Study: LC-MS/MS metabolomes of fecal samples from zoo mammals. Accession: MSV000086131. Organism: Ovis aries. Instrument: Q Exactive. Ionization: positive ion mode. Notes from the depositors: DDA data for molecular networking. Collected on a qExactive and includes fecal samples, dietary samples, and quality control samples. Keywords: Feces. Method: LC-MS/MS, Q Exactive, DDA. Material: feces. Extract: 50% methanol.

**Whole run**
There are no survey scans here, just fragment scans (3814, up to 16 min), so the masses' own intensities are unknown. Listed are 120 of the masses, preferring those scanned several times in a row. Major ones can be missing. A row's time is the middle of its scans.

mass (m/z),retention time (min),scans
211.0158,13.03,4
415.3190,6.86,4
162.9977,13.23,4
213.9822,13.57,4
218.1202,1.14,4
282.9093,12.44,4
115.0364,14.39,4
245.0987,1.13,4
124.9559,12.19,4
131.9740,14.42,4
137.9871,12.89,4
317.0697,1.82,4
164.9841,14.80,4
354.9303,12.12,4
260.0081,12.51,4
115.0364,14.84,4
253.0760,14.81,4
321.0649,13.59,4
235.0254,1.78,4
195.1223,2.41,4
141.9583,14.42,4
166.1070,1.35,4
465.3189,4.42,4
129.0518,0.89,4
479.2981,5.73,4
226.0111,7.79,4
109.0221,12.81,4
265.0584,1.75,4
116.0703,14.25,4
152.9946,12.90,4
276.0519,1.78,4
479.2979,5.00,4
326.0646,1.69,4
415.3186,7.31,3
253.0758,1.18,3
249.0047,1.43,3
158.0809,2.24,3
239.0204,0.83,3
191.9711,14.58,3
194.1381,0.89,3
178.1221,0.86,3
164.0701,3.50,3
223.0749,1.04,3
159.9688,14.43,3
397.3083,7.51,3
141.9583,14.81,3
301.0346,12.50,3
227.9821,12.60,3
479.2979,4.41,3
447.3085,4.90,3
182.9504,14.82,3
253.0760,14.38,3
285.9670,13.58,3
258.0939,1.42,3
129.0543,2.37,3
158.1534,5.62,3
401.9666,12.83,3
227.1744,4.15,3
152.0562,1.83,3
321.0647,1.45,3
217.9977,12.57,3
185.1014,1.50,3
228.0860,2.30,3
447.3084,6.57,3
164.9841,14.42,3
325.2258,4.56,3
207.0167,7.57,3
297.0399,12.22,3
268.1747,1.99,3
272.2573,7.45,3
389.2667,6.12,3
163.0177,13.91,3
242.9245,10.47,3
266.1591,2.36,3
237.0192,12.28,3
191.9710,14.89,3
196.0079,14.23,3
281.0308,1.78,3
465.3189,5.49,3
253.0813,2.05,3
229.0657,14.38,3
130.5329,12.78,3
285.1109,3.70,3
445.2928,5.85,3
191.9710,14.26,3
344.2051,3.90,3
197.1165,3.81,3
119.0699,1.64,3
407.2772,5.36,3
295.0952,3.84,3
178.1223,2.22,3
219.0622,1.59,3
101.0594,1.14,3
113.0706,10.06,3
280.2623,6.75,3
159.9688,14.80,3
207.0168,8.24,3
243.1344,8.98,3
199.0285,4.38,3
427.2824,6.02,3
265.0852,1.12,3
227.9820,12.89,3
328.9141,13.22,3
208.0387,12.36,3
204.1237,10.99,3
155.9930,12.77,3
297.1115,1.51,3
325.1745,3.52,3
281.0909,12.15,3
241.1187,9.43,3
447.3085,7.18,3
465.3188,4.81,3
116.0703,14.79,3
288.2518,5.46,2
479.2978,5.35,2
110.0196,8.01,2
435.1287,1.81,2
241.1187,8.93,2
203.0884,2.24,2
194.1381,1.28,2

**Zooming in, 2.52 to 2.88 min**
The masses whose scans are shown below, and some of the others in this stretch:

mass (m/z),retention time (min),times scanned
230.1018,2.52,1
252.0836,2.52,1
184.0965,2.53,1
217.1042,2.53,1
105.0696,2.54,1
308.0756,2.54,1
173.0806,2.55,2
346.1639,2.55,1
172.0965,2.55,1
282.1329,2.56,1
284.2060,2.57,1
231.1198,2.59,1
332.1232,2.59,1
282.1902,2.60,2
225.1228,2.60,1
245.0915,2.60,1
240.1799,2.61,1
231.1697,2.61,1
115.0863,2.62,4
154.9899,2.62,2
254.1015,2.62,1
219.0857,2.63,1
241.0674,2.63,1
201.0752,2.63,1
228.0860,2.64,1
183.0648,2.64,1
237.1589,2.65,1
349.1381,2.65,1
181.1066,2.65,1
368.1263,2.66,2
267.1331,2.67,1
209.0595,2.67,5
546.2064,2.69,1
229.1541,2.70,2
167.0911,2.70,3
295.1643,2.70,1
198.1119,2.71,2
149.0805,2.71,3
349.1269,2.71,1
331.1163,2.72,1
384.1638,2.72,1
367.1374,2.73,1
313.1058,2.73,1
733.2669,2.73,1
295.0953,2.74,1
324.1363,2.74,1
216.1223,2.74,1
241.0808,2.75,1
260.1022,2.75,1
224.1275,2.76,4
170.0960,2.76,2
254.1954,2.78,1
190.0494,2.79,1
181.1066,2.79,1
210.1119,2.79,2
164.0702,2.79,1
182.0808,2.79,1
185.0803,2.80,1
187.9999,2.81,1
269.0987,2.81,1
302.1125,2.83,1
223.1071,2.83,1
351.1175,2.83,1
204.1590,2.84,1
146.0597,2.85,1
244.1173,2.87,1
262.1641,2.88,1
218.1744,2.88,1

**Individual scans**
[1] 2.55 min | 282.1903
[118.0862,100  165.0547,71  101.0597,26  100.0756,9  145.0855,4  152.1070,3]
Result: Ion formula probably C12H28NO6+. A better scan would help confirm this. Estimated probability 0.69.
Fragment ions: m/z 101.0597 C5H9O2+

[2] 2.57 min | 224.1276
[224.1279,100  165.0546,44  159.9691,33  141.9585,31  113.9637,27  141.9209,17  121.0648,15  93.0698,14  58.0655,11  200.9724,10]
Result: The ion is C12H18NO3+. A better scan would help confirm this.

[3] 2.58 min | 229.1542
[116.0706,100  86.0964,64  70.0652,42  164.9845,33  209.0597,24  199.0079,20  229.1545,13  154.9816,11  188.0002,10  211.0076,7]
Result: Likely formula C11H20N2O3 ([M+H]+, ion C11H21N2O3+). Estimated probability 0.93. Class: Carboxylic acids and derivatives.
Possible structures for C11H20N2O3 [M+H]+ (probability): 17% H-Ile-Pro-OH, CCC(C)C(N)C(=O)N1CCCC1C(=O)O; 12% Leucylproline, CC(C)CC(N)C(=O)N1CCCC1C(=O)O; 71% something else
Fragment ions: m/z 70.0652 C4H8N+; m/z 86.0964 C5H12N+; m/z 116.0706 C5H10NO2+; m/z 229.1545 C11H21N2O3+ precursor

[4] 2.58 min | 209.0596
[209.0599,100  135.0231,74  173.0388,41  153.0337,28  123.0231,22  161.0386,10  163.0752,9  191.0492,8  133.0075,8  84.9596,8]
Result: Tentative formulas, best first: C14H9O2+ 0.71. Mass differences fit H2O to 191.0492, 2 H2O to 173.0388.

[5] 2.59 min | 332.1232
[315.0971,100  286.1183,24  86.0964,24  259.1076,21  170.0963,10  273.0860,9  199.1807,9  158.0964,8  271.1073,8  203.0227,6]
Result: Ion formula probably C16H18N3O5+. Estimated probability 0.86.
Fragment ions: m/z 86.0964 C5H12N+; m/z 158.0964 C11H12N+; m/z 170.0963 C12H12N+; m/z 259.1076 C14H15N2O3+ (C2H3NO2 lost); m/z 271.1073 C15H15N2O3+ (CH3NO2 lost); m/z 273.0860 C14H13N2O4+ (C2H5NO lost); m/z 286.1183 C15H16N3O3+ (CH2O2 lost); m/z 315.0971 C16H15N2O5+ (NH3 lost)

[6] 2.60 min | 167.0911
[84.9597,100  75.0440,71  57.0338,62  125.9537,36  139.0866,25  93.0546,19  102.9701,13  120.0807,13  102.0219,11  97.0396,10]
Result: Small ions: 139.0866 C7H11N2O+, 97.0396 C4H5N2O+, 93.0546 C3H9O3+, 75.0440 C3H7O2+.

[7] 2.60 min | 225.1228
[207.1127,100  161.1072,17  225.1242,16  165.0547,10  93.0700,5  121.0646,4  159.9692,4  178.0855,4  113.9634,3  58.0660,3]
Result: Ion formula probably C11H17N2O3+. A better scan would help confirm this. Estimated probability 0.89.
Fragment ions: m/z 93.0700 C7H9+; m/z 161.1072 C10H13N2+ (CH2O2 + H2O lost); m/z 165.0547 C9H9O3+ (C2H8N2 lost); m/z 207.1127 C11H15N2O2+ (H2O lost); m/z 225.1242 C11H17N2O3+ precursor

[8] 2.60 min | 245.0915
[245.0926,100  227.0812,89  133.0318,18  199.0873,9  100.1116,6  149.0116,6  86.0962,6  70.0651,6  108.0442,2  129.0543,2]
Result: Likely formula C13H12N2O3 ([M+H]+, ion C13H13N2O3+). Estimated probability 0.75.
Fragment ions: m/z 70.0651 C4H8N+; m/z 199.0873 C12H11N2O+ (CH2O2 lost); m/z 227.0812 C13H11N2O2+ (H2O lost); m/z 245.0926 C13H13N2O3+ precursor

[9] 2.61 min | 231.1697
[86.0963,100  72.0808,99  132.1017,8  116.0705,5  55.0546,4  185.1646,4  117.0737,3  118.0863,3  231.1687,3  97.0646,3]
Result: ValylIsoleucine, C11H22N2O3, [M+H]+, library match (level 2). SMILES OC(=O)C(NC(=O)C(N)C(C)C)C(C)CC The spectrum does not separate it from Leucylvaline (CC(C)CC(N)C(=O)NC(C(=O)O)C(C)C). Belongs to Organic acids and derivatives > Carboxylic acids and derivatives.
Fragment ions: m/z 55.0546 C4H7+; m/z 72.0808 C4H10N+; m/z 86.0963 C5H12N+; m/z 116.0705 C5H10NO2+; m/z 132.1017 C6H14NO2+ (C5H9NO lost); m/z 185.1646 C10H21N2O+ (CH2O2 lost); m/z 231.1687 C11H23N2O3+ precursor

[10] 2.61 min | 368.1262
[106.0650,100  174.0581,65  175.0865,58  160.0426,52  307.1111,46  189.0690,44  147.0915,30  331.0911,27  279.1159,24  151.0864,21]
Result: Tentatively CC1(C)SC(C(NC(=O)C(N)c2ccccc2)C(=O)O)NC1C(=O)O or a related isomer (C16H21N3O5S, [M+H]+). Estimated probability 0.60. Class: Carboxylic acids and derivatives.
Fragment ions: m/z 106.0650 C7H8N+; m/z 147.0915 C9H11N2+; m/z 151.0864 C8H11N2O+; m/z 160.0426 C6H10NO2S+; m/z 174.0581 C7H12NO2S+; m/z 175.0865 C10H11N2O+; m/z 279.1159 C14H19N2O2S+ (C2H3NO3 lost); m/z 307.1111 C15H19N2O3S+ (CH3NO2 lost)

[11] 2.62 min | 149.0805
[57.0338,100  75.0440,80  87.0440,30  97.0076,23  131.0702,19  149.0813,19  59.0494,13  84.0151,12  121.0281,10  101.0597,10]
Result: The ion is C6H13O4+. Estimated probability 0.99.
Fragment ions: m/z 57.0338 C3H5O+ (C3H8O3 lost); m/z 59.0494 C3H7O+ (C3H6O3 lost); m/z 75.0440 C3H7O2+ (C3H6O2 lost); m/z 87.0440 C4H7O2+ (C2H6O2 lost); m/z 101.0597 C5H9O2+ (CH4O2 lost); m/z 131.0702 C6H11O3+ (H2O lost); m/z 149.0813 C6H13O4+ precursor

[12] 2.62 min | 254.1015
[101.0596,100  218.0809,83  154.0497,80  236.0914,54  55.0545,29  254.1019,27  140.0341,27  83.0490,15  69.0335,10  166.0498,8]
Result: Likely formula C12H15NO5 ([M+H]+, ion C12H16NO5+). Estimated probability 0.96.
Fragment ions: m/z 55.0545 C4H7+; m/z 69.0335 C4H5O+; m/z 83.0490 C5H7O+; m/z 101.0596 C5H9O2+; m/z 140.0341 C6H6NO3+; m/z 154.0497 C7H8NO3+; m/z 166.0498 C8H8NO3+ (C4H8O2 lost); m/z 218.0809 C12H12NO3+ (2 H2O lost); m/z 236.0914 C12H14NO4+ (H2O lost); m/z 254.1019 C12H16NO5+ precursor

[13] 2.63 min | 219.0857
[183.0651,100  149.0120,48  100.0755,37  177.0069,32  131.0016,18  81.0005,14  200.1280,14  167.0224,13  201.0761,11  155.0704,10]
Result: The ion is C9H15O6+. Another ion of the same compound would help confirm this. Some main peaks are unassigned, so the spectrum may be mixed.

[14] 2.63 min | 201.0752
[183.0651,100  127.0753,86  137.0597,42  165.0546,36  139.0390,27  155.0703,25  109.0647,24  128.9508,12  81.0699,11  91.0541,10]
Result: Likely formula C9H12O5 ([M+H]+, ion C9H13O5+). Estimated probability 0.72.
Fragment ions: m/z 81.0699 C6H9+; m/z 91.0541 C7H7+; m/z 109.0647 C7H9O+ (C2H4O4 lost); m/z 127.0753 C7H11O2+ (C2H2O3 lost); m/z 137.0597 C8H9O2+ (CH2O2 + H2O lost); m/z 139.0390 C7H7O3+ (C2H6O2 lost); m/z 155.0703 C8H11O3+ (CH2O2 lost); m/z 165.0546 C9H9O3+ (2 H2O lost); m/z 183.0651 C9H11O4+ (H2O lost)

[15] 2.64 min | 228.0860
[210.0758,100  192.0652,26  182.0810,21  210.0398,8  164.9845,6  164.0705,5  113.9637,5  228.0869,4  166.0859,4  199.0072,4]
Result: Likely formula C10H13NO5 ([M+H]+, ion C10H14NO5+). Estimated probability 0.89.
Fragment ions: m/z 164.0705 C9H10NO2+ (CH2O2 + H2O lost); m/z 182.0810 C9H12NO3+ (CH2O2 lost); m/z 192.0652 C10H10NO3+ (2 H2O lost); m/z 210.0758 C10H12NO4+ (H2O lost); m/z 228.0869 C10H14NO5+ precursor

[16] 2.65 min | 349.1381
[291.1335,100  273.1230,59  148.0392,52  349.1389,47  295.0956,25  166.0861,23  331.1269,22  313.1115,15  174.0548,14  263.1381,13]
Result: Ion formula probably C17H21N2O6+. Estimated probability 0.86.
Fragment ions: m/z 148.0392 C8H6NO2+; m/z 166.0861 C9H12NO2+; m/z 174.0548 C10H8NO2+; m/z 263.1381 C14H19N2O3+ (C3H2O3 lost); m/z 273.1230 C15H17N2O3+ (C2H4O3 lost); m/z 291.1335 C15H19N2O4+ (C2H2O2 lost); m/z 349.1389 C17H21N2O6+ precursor

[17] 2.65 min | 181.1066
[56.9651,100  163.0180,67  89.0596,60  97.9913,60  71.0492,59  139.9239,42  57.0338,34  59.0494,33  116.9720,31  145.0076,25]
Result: Likely formula C7H16O5 ([M+H]+, ion C7H17O5+). Some main peaks are unassigned, so the spectrum may be mixed.

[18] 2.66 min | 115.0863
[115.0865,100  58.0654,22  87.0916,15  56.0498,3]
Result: [M+H]+ of C5H10N2O; best candidate, uncertain: 1,3-Dimethyl-2-imidazolidinone, CN1CCN(C)C1=O. Estimated probability 0.68.
Possible structures for C5H10N2O [M+H]+ (probability): 68% 1,3-Dimethyl-2-imidazolidinone, CN1CCN(C)C1=O; 7% 1-methylpiperazin-2-one, CN1CCNCC1=O; 25% something else
Fragment ions: m/z 56.0498 C3H6N+ (C2H5NO lost); m/z 58.0654 C3H8N+ (C2H3NO lost); m/z 87.0916 C4H11N2+ (CO lost); m/z 115.0865 C5H11N2O+ precursor

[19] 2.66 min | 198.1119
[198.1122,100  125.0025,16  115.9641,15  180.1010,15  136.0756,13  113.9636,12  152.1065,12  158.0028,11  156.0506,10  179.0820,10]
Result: The ion is C10H16NO3+. A better scan would help confirm this.

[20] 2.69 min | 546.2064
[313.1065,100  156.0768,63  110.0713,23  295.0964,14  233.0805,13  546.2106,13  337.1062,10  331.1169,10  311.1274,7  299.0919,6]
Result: Tentative formulas, best first: C26H32N3O10+ 0.35; C27H36N3O5S2+ 0.29. Small ions: 156.0768 C6H10N3O2+, 110.0713 C5H8N3+. Commonly read as 110.0713 (histidine immonium), though other structures fit.

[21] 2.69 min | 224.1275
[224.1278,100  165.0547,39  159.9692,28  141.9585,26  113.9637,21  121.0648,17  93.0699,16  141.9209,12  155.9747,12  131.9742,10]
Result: The ion is C12H18NO3+. A better scan would help confirm this.

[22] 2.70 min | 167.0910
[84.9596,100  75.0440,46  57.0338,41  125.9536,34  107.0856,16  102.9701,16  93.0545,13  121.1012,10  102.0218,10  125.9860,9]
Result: Likely formula C6H14O5 ([M+H]+, ion C6H15O5+). Some main peaks are unassigned, so the spectrum may be mixed.

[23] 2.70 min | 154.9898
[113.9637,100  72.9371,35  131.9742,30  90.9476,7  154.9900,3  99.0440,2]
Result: Likely inorganic or metal-containing ion. Estimated probability 0.80.

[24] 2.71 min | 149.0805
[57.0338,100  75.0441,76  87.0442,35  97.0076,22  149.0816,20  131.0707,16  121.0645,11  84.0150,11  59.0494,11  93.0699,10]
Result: The ion is C6H13O4+. Estimated probability 0.99.
Fragment ions: m/z 57.0338 C3H5O+ (C3H8O3 lost); m/z 59.0494 C3H7O+ (C3H6O3 lost); m/z 75.0441 C3H7O2+ (C3H6O2 lost); m/z 87.0442 C4H7O2+ (C2H6O2 lost); m/z 131.0707 C6H11O3+ (H2O lost); m/z 149.0816 C6H13O4+ precursor

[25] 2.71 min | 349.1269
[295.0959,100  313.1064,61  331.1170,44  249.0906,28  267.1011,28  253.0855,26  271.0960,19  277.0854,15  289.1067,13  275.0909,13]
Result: The ion is C18H21O7+. Estimated probability 1.00.
Fragment ions: m/z 249.0906 C17H13O2+; m/z 253.0855 C16H13O3+; m/z 267.1011 C17H15O3+; m/z 271.0960 C16H15O4+ (C2H6O3 lost); m/z 275.0909 C15H15O5+ (C3H6O2 lost); m/z 277.0854 C18H13O3+; m/z 289.1067 C16H17O5+ (C2H4O2 lost); m/z 295.0959 C18H15O4+ (3 H2O lost); m/z 313.1064 C18H17O5+ (2 H2O lost); m/z 331.1170 C18H19O6+ (H2O lost)

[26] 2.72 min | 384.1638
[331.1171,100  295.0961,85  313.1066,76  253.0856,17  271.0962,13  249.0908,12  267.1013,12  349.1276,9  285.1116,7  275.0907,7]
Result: Likely formula C18H22O8 ([M+NH4]+, ion C18H26NO8+). Estimated probability 0.98.
Possible structures for C18H22O8 [M+NH4]+ (probability): 7% 3-[2,3,4-tris(2-carboxyethyl)phenyl]propanoic acid, O=C(O)CCc1ccc(CCC(=O)O)c(CCC(=O)O)c1CCC(=O)O; 4% OCc1c(-c2c(CO)c(CO)c(CO)c(CO)c2CO)ccc(O)c1O; 89% something else
Fragment ions: m/z 249.0908 C17H13O2+; m/z 253.0856 C16H13O3+; m/z 267.1013 C17H15O3+; m/z 271.0962 C16H15O4+; m/z 275.0907 C15H15O5+; m/z 285.1116 C17H17O4+; m/z 295.0961 C18H15O4+; m/z 313.1066 C18H17O5+; m/z 331.1171 C18H19O6+ (2 H2O + NH3 lost); m/z 349.1276 C18H21O7+ (H2O + NH3 lost)

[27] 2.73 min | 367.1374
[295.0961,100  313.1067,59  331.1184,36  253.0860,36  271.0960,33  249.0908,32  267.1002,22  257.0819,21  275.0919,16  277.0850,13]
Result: Elutes with scan 26, and the two masses fit one molecule, C18H22O8, as [M+NH4]+ there and [M+H]+ here. The ion is then C18H23O8+.
Possible structures for C18H22O8 [M+H]+ (probability): 7% 3-[2,3,4-tris(2-carboxyethyl)phenyl]propanoic acid, O=C(O)CCc1ccc(CCC(=O)O)c(CCC(=O)O)c1CCC(=O)O; 4% OCc1c(-c2c(CO)c(CO)c(CO)c(CO)c2CO)ccc(O)c1O; 89% something else
Fragment ions: m/z 249.0908 C17H13O2+; m/z 253.0860 C16H13O3+; m/z 271.0960 C16H15O4+; m/z 275.0919 C15H15O5+ (C3H8O3 lost); m/z 277.0850 C18H13O3+; m/z 295.0961 C18H15O4+; m/z 313.1067 C18H17O5+ (3 H2O lost); m/z 331.1184 C18H19O6+ (2 H2O lost)

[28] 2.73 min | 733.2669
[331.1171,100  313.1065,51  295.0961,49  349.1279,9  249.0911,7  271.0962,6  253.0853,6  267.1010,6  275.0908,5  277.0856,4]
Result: Comes out with scan 26, and together they fit one molecule, C18H22O8, as [M+NH4]+ there and [2M+H]+ here. The ion is then C36H45O16+.
Possible structures for C18H22O8 [2M+H]+ (probability): 7% 2-[[4-(2,4-dicarboxybutyl)phenyl]methyl]pentanedioic acid, O=C(O)CCC(Cc1ccc(CC(CCC(=O)O)C(=O)O)cc1)C(=O)O; 6% COc1cc(O)c2c(c1)C1=CC(O)(CC(O)CO)C(O)CC1(C)OC2=O (in silico); 3% 3-[2,3,4-tris(2-carboxyethyl)phenyl]propanoic acid, O=C(O)CCc1ccc(CCC(=O)O)c(CCC(=O)O)c1CCC(=O)O; 84% something else
Fragment ions: m/z 249.0911 C17H13O2+; m/z 253.0853 C16H13O3+; m/z 267.1010 C17H15O3+; m/z 271.0962 C16H15O4+; m/z 275.0908 C15H15O5+; m/z 295.0961 C18H15O4+; m/z 313.1065 C18H17O5+; m/z 331.1171 C18H19O6+; m/z 349.1279 C18H21O7+

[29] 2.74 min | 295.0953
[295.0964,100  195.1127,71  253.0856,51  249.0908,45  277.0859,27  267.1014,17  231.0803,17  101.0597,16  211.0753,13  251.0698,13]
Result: The ion is C18H15O4+. Estimated probability 1.00.
Fragment ions: m/z 211.0753 C14H11O2+ (C4H4O2 lost); m/z 231.0803 C17H11O+ (CH2O2 + H2O lost); m/z 249.0908 C17H13O2+ (CH2O2 lost); m/z 251.0698 C16H11O3+ (C2H4O lost); m/z 253.0856 C16H13O3+ (C2H2O lost); m/z 267.1014 C17H15O3+ (CO lost); m/z 277.0859 C18H13O3+ (H2O lost); m/z 295.0964 C18H15O4+ precursor

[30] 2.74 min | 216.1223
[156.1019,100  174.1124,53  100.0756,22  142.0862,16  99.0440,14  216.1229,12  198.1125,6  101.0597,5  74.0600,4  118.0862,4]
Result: The ion is C10H18NO4+. Estimated probability 0.99.
Fragment ions: m/z 74.0600 C3H8NO+; m/z 99.0440 C5H7O2+; m/z 100.0756 C5H10NO+; m/z 101.0597 C5H9O2+; m/z 118.0862 C5H12NO2+ (C5H6O2 lost); m/z 142.0862 C7H12NO2+ (C3H6O2 lost); m/z 156.1019 C8H14NO2+ (C2H4O2 lost); m/z 174.1124 C8H16NO3+ (C2H2O lost); m/z 198.1125 C10H16NO3+ (H2O lost); m/z 216.1229 C10H18NO4+ precursor

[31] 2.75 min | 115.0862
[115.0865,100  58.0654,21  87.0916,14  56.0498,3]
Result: [M+H]+ of C5H10N2O; best candidate, uncertain: 1,3-Dimethyl-2-imidazolidinone, CN1CCN(C)C1=O. Estimated probability 0.68.
Possible structures for C5H10N2O [M+H]+ (probability): 68% 1,3-Dimethyl-2-imidazolidinone, CN1CCN(C)C1=O; 7% 1-methylpiperazin-2-one, CN1CCNCC1=O; 25% something else
Fragment ions: m/z 56.0498 C3H6N+ (C2H5NO lost); m/z 58.0654 C3H8N+ (C2H3NO lost); m/z 87.0916 C4H11N2+ (CO lost); m/z 115.0865 C5H11N2O+ precursor

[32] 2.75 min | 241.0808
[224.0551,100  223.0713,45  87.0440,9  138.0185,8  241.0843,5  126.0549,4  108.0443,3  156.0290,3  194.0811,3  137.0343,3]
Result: Likely formula C10H12N2O5 ([M+H]+, ion C10H13N2O5+). Estimated probability 0.88.
Fragment ions: m/z 87.0440 C4H7O2+; m/z 126.0549 C6H8NO2+; m/z 138.0185 C6H4NO3+; m/z 223.0713 C10H11N2O4+ (H2O lost); m/z 224.0551 C10H10NO5+ (NH3 lost); m/z 241.0843 C10H13N2O5+ precursor

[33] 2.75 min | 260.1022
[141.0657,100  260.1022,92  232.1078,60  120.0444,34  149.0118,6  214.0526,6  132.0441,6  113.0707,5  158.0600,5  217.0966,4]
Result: Ion formula probably C13H14N3O3+. Estimated probability 0.60.
Fragment ions: m/z 113.0707 C5H9N2O+; m/z 120.0444 C7H6NO+; m/z 132.0441 C8H6NO+; m/z 141.0657 C6H9N2O2+; m/z 158.0600 C10H8NO+; m/z 217.0966 C12H13N2O2+ (HNCO lost); m/z 232.1078 C12H14N3O2+ (CO lost); m/z 260.1022 C13H14N3O3+ precursor

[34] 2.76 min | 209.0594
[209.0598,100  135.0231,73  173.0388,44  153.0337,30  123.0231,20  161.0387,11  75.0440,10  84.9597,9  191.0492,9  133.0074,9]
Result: Ion formula probably C14H9O2+. A better scan would help confirm this. Estimated probability 0.56.

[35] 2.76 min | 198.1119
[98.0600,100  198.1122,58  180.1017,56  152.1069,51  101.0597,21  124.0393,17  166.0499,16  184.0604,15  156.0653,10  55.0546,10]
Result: The ion is C10H16NO3+. Estimated probability 1.00.
Possible structures for C10H15NO3 [M+H]+ (probability): 24% 5-(pent-4-ynoylamino)pentanoic acid, C#CCCC(=O)NCCCCC(=O)O; 76% something else
Fragment ions: m/z 55.0546 C4H7+; m/z 98.0600 C5H8NO+; m/z 101.0597 C5H9O2+ (C5H7NO lost); m/z 124.0393 C6H6NO2+ (C4H10O lost); m/z 152.1069 C9H14NO+ (CH2O2 lost); m/z 156.0653 C7H10NO3+ (C3H6 lost); m/z 180.1017 C10H14NO2+ (H2O lost); m/z 198.1122 C10H16NO3+ precursor

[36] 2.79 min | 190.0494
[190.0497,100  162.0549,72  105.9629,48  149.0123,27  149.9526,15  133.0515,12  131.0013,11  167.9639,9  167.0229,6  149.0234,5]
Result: Likely formula C10H7NO3 ([M+H]+, ion C10H8NO3+).

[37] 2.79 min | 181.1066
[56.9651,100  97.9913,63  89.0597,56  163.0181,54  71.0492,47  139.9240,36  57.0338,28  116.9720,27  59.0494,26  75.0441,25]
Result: Likely formula C7H16O5 ([M+H]+, ion C7H17O5+). Some main peaks are unassigned, so the spectrum may be mixed.

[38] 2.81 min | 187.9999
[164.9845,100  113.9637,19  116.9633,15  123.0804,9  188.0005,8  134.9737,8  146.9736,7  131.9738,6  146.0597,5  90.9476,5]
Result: Likely inorganic or metal-containing ion. Estimated probability 0.80.

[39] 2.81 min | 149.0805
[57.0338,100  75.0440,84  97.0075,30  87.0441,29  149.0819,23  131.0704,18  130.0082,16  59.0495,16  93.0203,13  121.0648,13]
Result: The ion is C6H13O4+. Estimated probability 0.99.
Fragment ions: m/z 57.0338 C3H5O+ (C3H8O3 lost); m/z 59.0495 C3H7O+ (C3H6O3 lost); m/z 75.0440 C3H7O2+ (C3H6O2 lost); m/z 87.0441 C4H7O2+ (C2H6O2 lost); m/z 131.0704 C6H11O3+ (H2O lost); m/z 149.0819 C6H13O4+ precursor

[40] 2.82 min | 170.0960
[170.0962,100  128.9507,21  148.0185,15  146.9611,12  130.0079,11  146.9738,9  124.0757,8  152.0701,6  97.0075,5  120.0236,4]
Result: Ion formula probably C12H12N+.

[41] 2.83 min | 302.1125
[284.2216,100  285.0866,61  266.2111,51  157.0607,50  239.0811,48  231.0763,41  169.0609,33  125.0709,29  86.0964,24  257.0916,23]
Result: The ion is C15H16N3O4+. Estimated probability 0.99.
Fragment ions: m/z 125.0709 C6H9N2O+; m/z 157.0607 C6H9N2O3+; m/z 169.0609 C7H9N2O3+; m/z 231.0763 C12H11N2O3+ (C3H5NO lost); m/z 239.0811 C14H11N2O2+ (CH5NO2 lost); m/z 257.0916 C14H13N2O3+ (CH3NO lost); m/z 285.0866 C15H13N2O4+ (NH3 lost)

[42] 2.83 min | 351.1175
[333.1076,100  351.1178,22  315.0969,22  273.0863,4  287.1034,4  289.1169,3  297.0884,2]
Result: The ion is C16H19N2O7+. Estimated probability 0.99.
Fragment ions: m/z 273.0863 C14H13N2O4+ (C2H6O3 lost); m/z 315.0969 C16H15N2O5+ (2 H2O lost); m/z 333.1076 C16H17N2O6+ (H2O lost); m/z 351.1178 C16H19N2O7+ precursor

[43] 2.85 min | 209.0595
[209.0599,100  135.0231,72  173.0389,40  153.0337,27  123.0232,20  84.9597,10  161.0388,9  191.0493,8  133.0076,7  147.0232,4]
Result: Tentative formulas, best first: C14H9O2+ 0.77. Mass differences fit H2O to 191.0493, 2 H2O to 173.0389.

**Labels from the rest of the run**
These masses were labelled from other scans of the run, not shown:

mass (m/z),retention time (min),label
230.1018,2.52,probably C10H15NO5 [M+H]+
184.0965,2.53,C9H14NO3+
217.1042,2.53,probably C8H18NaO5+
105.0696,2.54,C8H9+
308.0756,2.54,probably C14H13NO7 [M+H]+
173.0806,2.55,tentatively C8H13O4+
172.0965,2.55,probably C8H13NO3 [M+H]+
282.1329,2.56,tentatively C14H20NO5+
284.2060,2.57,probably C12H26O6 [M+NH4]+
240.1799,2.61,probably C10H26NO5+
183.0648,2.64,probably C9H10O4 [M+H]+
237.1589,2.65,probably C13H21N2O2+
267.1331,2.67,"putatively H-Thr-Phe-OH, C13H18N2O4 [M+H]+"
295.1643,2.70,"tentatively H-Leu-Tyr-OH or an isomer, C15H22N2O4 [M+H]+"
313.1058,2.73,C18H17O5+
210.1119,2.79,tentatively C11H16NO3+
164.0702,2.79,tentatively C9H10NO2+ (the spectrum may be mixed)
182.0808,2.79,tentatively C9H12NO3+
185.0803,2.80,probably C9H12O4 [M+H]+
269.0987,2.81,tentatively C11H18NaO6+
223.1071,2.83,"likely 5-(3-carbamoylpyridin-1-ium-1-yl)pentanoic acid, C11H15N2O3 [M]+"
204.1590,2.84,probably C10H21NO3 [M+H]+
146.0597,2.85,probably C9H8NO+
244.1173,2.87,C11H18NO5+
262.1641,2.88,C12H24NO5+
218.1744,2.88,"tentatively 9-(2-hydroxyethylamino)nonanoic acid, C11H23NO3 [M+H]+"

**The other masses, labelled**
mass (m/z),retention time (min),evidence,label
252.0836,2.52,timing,probably [M+Na]+ of the molecule that gives 230.1018 (C10H15NO5)
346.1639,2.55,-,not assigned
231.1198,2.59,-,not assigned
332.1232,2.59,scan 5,tentatively C16H18N3O5+
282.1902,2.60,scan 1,tentatively C12H28NO6+
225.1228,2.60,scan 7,tentatively C11H17N2O3+
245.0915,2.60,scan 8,probably C13H12N2O3 [M+H]+
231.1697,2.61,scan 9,"putatively ValylIsoleucine or an isomer, C11H22N2O3 [M+H]+"
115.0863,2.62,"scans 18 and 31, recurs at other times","tentatively 1,3-Dimethyl-2-imidazolidinone, C5H10N2O [M+H]+ (perhaps background, or a peak's tail)"
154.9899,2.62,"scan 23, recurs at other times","probably an inorganic or metal-containing ion (perhaps background, or a peak's tail)"
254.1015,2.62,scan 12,probably C12H15NO5 [M+H]+
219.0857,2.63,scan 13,probably C9H15O6+ (the spectrum may be mixed)
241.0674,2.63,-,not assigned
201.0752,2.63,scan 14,probably C9H12O5 [M+H]+
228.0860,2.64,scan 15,probably C10H13NO5 [M+H]+
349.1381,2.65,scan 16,tentatively C17H21N2O6+
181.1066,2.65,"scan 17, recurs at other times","probably C7H16O5 [M+H]+ (the spectrum may be mixed) (perhaps background, or a peak's tail)"
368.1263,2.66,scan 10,"tentatively CC1(C)SC(C(NC(=O)C(N)c2ccccc2)C(=O)O)NC1C(=O)O or an isomer, C16H21N3O5S [M+H]+"
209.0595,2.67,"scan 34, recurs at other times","tentatively C14H9O2+ (perhaps background, or a peak's tail)"
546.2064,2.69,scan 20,not assigned
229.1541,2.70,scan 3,probably C11H20N2O3 [M+H]+
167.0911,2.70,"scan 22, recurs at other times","probably C6H14O5 [M+H]+ (the spectrum may be mixed) (perhaps background, or a peak's tail)"
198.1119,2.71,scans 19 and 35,probably C10H16NO3+
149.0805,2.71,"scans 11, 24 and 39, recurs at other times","C6H13O4+ (perhaps background, or a peak's tail)"
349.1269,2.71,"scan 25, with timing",probably [M+H-H2O]+ of the molecule that gives 367.1374 (C18H22O8)
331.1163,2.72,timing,probably [M+H-2H2O]+ of the molecule that gives 367.1374 (C18H22O8)
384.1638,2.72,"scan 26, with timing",probably [M+NH4]+ of the molecule that gives 367.1374 (C18H22O8)
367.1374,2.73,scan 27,probably C18H22O8 [M+H]+
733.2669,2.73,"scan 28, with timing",probably [2M+H]+ of the molecule that gives 367.1374 (C18H22O8)
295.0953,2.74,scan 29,C18H15O4+
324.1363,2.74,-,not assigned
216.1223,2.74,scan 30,C10H18NO4+
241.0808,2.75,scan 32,probably C10H12N2O5 [M+H]+
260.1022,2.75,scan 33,tentatively C13H14N3O3+
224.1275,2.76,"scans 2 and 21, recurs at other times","probably C12H18NO3+ (perhaps background, or a peak's tail)"
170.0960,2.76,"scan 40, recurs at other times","tentatively C12H12N+ (perhaps background, or a peak's tail)"
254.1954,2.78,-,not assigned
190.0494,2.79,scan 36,probably C10H7NO3 [M+H]+
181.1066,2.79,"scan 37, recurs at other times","probably C7H16O5 [M+H]+ (the spectrum may be mixed) (perhaps background, or a peak's tail)"
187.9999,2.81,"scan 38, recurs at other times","probably an inorganic or metal-containing ion (perhaps background, or a peak's tail)"
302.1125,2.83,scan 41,C15H16N3O4+
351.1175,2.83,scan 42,C16H19N2O7+

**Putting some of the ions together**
- At 2.52 min, 2 masses probably come from one molecule, C10H15NO5: 230.1018 [M+H]+ and 252.0836 [M+Na]+.
- At 2.73 min, 5 masses probably come from one molecule, C18H22O8: 367.1374 [M+H]+, 384.1638 [M+NH4]+, 349.1269 [M+H-H2O]+, 331.1163 [M+H-2H2O]+ and 733.2669 [2M+H]+.